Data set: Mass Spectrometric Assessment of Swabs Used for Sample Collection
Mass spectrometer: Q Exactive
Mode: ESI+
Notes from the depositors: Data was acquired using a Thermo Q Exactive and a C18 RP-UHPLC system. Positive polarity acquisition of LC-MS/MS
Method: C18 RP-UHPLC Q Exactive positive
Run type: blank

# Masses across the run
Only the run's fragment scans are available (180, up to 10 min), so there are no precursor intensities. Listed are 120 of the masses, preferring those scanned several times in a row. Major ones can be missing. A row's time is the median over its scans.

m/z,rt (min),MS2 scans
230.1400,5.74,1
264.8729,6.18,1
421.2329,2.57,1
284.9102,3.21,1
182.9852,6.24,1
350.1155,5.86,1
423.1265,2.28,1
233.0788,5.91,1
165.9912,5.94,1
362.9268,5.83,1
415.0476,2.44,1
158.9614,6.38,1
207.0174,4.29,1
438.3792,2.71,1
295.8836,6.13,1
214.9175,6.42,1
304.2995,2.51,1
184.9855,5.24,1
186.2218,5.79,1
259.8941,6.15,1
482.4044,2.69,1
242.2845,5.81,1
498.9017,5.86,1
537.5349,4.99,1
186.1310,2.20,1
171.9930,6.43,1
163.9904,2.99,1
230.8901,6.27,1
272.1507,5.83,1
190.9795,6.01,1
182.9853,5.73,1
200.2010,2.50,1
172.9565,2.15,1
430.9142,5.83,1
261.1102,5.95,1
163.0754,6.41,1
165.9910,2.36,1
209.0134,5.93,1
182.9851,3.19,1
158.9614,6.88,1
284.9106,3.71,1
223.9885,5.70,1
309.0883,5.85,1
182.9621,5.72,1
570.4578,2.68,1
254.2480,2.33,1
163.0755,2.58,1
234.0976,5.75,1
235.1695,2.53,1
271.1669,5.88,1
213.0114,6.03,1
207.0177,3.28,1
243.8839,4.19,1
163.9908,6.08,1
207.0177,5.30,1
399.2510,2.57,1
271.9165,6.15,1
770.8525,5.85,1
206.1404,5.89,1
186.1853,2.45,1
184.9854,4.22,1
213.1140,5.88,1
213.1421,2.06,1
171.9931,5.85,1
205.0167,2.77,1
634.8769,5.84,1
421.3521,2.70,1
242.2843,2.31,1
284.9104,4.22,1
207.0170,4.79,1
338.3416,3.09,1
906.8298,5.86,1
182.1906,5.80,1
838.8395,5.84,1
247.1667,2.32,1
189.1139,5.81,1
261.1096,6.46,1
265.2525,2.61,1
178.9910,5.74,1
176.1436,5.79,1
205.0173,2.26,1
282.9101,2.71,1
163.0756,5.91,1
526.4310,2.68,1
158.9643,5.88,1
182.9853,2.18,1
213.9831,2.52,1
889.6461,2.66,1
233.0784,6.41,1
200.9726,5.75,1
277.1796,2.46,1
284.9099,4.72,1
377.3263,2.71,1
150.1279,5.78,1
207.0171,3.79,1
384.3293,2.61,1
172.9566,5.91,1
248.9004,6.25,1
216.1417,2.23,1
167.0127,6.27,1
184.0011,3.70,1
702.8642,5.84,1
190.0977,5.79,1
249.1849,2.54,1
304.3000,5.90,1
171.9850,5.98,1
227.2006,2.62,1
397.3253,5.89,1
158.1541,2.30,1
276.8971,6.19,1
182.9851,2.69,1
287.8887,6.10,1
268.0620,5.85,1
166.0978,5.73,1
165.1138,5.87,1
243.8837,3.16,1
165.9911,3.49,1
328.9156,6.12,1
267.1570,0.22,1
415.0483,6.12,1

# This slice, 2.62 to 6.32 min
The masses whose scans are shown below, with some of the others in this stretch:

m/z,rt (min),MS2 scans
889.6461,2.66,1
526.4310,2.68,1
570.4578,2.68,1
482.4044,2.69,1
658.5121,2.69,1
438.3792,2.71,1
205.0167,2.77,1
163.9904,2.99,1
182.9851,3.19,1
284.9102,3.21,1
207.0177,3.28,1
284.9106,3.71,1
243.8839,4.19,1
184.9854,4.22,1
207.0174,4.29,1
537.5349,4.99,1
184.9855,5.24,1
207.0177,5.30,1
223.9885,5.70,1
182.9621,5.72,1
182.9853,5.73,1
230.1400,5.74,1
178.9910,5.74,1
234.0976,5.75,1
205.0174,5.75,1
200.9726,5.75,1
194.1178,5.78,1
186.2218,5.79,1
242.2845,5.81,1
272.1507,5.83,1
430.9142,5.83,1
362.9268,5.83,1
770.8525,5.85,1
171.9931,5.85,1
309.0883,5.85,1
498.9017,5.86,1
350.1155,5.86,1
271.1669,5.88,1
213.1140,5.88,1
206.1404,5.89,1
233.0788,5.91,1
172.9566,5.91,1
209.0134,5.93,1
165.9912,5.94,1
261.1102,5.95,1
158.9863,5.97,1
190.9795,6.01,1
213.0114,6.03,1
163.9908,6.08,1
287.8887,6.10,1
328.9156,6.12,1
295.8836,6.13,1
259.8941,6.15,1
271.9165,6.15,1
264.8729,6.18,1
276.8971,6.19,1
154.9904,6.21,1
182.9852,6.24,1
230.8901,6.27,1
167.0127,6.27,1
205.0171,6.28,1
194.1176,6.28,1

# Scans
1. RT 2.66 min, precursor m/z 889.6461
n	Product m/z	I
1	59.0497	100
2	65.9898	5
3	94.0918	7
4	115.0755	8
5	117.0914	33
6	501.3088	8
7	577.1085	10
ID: [M+H]+ of C45H92O16; a weak lead is CC(O)COC(C)COC(C)COC(C)COC(C)COC(C)COC(C)COC(C)COC(C)COC(C)COC(C)COC(C)COC(C)COC(C)COC(C)CO or something close to it.
Assigned peaks:
- 117.0914 = C6H13O2+
- 115.0755 = C6H11O2+
- 59.0497 = C3H7O+
Possible structures for C45H92O16 [M+H]+ (probability):
- 37% CC(O)COC(C)COC(C)COC(C)COC(C)COC(C)COC(C)COC(C)COC(C)COC(C)COC(C)COC(C)COC(C)COC(C)COC(C)CO
- 63% none of these

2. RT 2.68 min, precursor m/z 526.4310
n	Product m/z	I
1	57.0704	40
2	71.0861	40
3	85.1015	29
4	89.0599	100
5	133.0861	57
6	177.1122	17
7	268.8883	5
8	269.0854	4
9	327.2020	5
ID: [M+NH4]+ of C27H56O8; a weak lead is CCCCCCCCCCCCCOCCOCCOCCOCCOCCOCCOCCO or something close to it. Likely class: Organooxygen compounds.
Assigned peaks:
- 327.2020 = C14H31O8+ loss of C13H29N
- 85.1015 = C6H13+
- 71.0861 = C5H11+
- 57.0704 = C4H9+

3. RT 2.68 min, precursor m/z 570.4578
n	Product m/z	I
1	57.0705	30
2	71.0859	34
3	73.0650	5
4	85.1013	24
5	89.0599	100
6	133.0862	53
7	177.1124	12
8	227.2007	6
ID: [M+NH4]+ of C29H60O9; a weak lead is CCCCCCCCCCCCCOCCOCCOCCOCCOCCOCCOCCOCCO or something close to it. Likely class: Organooxygen compounds.
Assigned peaks:
- 227.2007 = C14H27O2+
- 177.1124 = C8H17O4+
- 133.0862 = C6H13O3+
- 89.0599 = C4H9O2+
- 85.1013 = C6H13+
- 73.0650 = C4H9O+
- 71.0859 = C5H11+
- 57.0705 = C4H9+
Possible structures for C29H60O9 [M+NH4]+ (probability):
- 34% CCCCCCCCCCCCCOCCOCCOCCOCCOCCOCCOCCOCCO
- 5% CC(C)CCCCCCCCCCOCCOCCOCCOCCOCCOCCOCCOCCO
- 4% CCCCCCCCCCCC(C)OCCOCCOCCOCCOCCOCCOCCOCCO
- 57% none of these

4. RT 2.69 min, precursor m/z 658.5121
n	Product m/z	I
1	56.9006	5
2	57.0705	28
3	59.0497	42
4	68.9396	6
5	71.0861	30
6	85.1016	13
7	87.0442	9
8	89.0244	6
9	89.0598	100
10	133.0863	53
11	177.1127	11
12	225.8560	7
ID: [M+NH4]+ of C33H68O11; a weak lead is C13-Alcohol-10-ethoxylate, CCCCCCCCCCCCCOCCOCCOCCOCCOCCOCCOCCOCCOCCOCCO or something close to it.
Assigned peaks:
- 177.1127 = C8H17O4+
- 133.0863 = C6H13O3+
- 89.0598 = C4H9O2+
- 89.0244 = C3H5O3+
- 87.0442 = C4H7O2+
- 85.1016 = C6H13+
- 71.0861 = C5H11+
- 59.0497 = C3H7O+
- 57.0705 = C4H9+
Possible structures for C33H68O11 [M+NH4]+ (probability):
- 38% C13-Alcohol-10-ethoxylate, CCCCCCCCCCCCCOCCOCCOCCOCCOCCOCCOCCOCCOCCOCCO
- 4% CC(C)CCCCCCCCCCOCCOCCOCCOCCOCCOCCOCCOCCOCCOCCO
- 58% none of these

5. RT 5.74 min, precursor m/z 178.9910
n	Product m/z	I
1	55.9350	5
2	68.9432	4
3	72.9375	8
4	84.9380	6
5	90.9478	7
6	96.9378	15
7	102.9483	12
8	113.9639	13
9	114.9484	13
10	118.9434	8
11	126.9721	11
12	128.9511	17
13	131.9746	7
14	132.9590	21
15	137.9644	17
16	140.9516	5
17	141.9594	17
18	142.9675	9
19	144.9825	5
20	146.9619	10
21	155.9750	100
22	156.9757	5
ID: Reads as inorganic or metal-containing ion.

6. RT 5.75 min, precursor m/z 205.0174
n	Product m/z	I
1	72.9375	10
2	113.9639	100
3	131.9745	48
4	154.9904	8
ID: Reads as inorganic or metal-containing ion.

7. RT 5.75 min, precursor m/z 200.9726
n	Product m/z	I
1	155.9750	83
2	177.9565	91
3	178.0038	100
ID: Reads as inorganic or metal-containing ion. A better scan would help confirm this.

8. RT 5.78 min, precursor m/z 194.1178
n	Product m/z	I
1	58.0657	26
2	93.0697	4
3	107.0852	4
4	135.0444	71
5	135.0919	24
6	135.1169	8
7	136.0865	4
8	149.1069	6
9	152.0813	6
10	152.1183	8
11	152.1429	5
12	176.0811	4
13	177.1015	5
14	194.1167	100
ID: Composition C11H16NO2+; not identified further.
Assigned peaks:
- 194.1167 = C11H16NO2+ (precursor)
- 135.1169 = C10H15+ loss of CHNO2
- 135.0444 = C8H7O2+ loss of C3H9N
- 107.0852 = C8H11+ loss of C3H5NO2
- 93.0697 = C7H9+ loss of C4H7NO2
- 58.0657 = C3H8N+ loss of C8H8O2
Possible structures for C11H16NO2 [M]+ (probability):
- 38% (4-carboxyphenyl)methyl-trimethylazanium, C[N+](C)(C)Cc1ccc(C(=O)O)cc1
- 62% none of these

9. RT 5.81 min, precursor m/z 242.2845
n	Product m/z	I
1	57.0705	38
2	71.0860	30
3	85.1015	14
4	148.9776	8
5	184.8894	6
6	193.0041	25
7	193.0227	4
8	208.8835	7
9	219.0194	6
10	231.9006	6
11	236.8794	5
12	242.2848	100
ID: Composition C16H36N+; not identified further. A better scan would help confirm this.
Assigned peaks:
- 242.2848 = C16H36N+ (precursor)
- 85.1015 = C6H13+ loss of C10H23N
- 71.0860 = C5H11+ loss of C11H25N
- 57.0705 = C4H9+ loss of C12H27N

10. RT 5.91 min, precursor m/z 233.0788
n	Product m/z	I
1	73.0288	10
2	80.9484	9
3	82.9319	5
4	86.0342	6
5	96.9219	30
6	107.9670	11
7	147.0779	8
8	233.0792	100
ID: Best ion formula, uncertain: C11H14NaO4+. A better scan would help confirm this.

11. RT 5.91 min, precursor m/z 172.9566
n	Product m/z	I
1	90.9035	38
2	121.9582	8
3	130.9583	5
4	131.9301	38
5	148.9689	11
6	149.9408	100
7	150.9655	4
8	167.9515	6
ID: Reads as inorganic or metal-containing ion.

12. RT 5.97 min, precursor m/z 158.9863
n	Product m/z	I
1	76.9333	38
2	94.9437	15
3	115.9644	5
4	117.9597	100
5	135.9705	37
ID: Reads as inorganic or metal-containing ion.

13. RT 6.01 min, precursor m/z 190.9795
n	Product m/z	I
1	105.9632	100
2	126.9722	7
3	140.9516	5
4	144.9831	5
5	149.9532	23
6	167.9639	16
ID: Reads as inorganic or metal-containing ion.

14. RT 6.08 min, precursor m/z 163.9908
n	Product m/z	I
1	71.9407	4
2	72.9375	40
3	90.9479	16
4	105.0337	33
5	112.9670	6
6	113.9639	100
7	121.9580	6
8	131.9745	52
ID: Reads as inorganic or metal-containing ion.

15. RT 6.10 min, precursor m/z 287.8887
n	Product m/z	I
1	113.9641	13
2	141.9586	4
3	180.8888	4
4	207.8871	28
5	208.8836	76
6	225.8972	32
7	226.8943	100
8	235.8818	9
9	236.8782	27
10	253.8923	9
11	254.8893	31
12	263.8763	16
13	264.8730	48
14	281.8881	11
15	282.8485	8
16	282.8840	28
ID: Reads as inorganic or metal-containing ion.

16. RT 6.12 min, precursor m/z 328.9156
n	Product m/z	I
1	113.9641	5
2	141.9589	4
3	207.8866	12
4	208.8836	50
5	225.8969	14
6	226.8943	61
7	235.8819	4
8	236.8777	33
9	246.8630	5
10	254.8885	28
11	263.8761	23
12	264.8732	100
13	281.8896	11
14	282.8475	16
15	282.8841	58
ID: Reads as inorganic or metal-containing ion.

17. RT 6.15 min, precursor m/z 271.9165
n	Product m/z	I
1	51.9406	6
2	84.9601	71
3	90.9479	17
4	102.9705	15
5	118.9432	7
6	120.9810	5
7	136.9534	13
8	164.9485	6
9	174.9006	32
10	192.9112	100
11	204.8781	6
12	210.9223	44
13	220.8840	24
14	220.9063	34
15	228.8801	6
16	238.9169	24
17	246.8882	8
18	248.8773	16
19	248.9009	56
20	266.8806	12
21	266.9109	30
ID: Reads as inorganic or metal-containing ion.

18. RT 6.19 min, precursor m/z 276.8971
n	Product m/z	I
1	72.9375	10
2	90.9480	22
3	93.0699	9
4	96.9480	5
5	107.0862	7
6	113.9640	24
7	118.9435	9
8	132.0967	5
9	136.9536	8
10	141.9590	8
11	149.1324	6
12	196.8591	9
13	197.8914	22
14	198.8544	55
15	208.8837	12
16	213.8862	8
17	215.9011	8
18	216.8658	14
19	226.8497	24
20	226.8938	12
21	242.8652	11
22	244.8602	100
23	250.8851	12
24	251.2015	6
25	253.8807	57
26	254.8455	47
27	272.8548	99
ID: Reads as inorganic or metal-containing ion.

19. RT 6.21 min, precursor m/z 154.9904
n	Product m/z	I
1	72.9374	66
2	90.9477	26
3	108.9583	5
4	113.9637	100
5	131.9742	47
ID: Reads as inorganic or metal-containing ion.

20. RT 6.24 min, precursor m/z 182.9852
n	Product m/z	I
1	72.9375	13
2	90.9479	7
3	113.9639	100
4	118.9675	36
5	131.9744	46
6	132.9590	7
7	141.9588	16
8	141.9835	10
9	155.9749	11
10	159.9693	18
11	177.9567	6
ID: Reads as inorganic or metal-containing ion.

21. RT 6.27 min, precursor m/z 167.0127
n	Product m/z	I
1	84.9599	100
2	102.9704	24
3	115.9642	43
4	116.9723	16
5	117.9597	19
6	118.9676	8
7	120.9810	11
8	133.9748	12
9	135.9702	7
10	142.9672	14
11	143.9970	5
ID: Reads as inorganic or metal-containing ion.

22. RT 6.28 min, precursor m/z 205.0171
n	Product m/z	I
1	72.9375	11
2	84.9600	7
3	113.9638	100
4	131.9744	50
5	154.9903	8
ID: Reads as inorganic or metal-containing ion.

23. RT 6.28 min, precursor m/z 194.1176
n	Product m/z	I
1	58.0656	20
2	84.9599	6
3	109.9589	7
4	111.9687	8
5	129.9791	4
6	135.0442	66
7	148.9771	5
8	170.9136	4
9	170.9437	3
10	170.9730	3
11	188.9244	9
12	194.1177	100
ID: C11H16NO2+; most likely C11H15NO2 as [M+H]+. No structure assigned. A better scan would help confirm this.
Assigned peaks:
- 194.1177 = C11H16NO2+ (precursor)
- 135.0442 = C8H7O2+ loss of C3H9N
- 58.0656 = C3H8N+ loss of C8H8O2

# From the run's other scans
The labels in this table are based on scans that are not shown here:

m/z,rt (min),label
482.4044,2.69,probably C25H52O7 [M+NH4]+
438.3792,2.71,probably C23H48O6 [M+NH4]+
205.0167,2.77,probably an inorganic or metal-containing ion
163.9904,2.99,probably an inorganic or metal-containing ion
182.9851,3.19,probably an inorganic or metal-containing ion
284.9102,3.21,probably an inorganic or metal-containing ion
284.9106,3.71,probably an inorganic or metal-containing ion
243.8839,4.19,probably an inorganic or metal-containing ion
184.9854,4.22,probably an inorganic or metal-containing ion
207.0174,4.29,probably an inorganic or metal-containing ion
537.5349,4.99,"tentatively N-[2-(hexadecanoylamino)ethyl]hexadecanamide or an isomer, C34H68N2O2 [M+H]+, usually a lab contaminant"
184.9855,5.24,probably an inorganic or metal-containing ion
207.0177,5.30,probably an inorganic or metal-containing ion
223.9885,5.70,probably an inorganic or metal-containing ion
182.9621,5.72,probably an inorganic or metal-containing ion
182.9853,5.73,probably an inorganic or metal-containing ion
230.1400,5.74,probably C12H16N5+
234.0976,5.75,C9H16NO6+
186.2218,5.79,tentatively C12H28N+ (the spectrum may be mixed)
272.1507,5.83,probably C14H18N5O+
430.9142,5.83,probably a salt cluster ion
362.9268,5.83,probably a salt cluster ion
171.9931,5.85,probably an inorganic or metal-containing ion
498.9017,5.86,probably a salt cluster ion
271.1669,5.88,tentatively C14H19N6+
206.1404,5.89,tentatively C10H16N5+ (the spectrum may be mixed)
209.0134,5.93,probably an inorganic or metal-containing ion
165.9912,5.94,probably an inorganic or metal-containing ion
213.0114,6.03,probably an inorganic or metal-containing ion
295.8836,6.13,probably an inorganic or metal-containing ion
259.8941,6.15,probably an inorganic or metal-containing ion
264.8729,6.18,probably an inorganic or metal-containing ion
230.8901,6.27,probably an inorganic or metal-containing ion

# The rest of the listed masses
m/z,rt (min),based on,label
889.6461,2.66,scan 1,"tentatively CC(O)COC(C)COC(C)COC(C)COC(C)COC(C)COC(C)COC(C)COC(C)COC(C)COC(C)COC(C)COC(C)COC(C)COC(C)CO or an isomer, C45H92O16 [M+H]+, usually a lab contaminant"
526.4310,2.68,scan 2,"tentatively CCCCCCCCCCCCCOCCOCCOCCOCCOCCOCCOCCO or an isomer, C27H56O8 [M+NH4]+, usually a lab contaminant"
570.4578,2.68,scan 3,"tentatively CCCCCCCCCCCCCOCCOCCOCCOCCOCCOCCOCCOCCO or an isomer, C29H60O9 [M+NH4]+, usually a lab contaminant"
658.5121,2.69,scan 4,"tentatively C13-Alcohol-10-ethoxylate or an isomer, C33H68O11 [M+NH4]+, usually a lab contaminant"
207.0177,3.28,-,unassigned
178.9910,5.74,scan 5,probably an inorganic or metal-containing ion
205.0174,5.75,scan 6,probably an inorganic or metal-containing ion
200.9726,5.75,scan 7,probably an inorganic or metal-containing ion
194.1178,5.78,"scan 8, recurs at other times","C11H16NO2+ (perhaps background, or a peak's tail)"
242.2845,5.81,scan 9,probably C16H36N+
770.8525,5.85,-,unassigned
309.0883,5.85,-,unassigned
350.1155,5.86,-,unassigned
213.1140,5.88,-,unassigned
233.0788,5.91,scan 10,tentatively C11H14NaO4+
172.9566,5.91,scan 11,probably an inorganic or metal-containing ion
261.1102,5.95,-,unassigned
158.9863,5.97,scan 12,probably an inorganic or metal-containing ion
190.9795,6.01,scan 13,probably an inorganic or metal-containing ion
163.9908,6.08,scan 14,probably an inorganic or metal-containing ion
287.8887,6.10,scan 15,probably an inorganic or metal-containing ion
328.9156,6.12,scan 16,probably an inorganic or metal-containing ion
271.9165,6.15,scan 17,probably an inorganic or metal-containing ion
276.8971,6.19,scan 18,probably an inorganic or metal-containing ion
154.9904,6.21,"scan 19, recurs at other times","probably an inorganic or metal-containing ion (perhaps background, or a peak's tail)"
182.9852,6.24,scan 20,probably an inorganic or metal-containing ion
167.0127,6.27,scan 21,probably an inorganic or metal-containing ion
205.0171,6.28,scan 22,probably an inorganic or metal-containing ion
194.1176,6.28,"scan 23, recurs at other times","probably C11H15NO2 [M+H]+ (perhaps background, or a peak's tail)"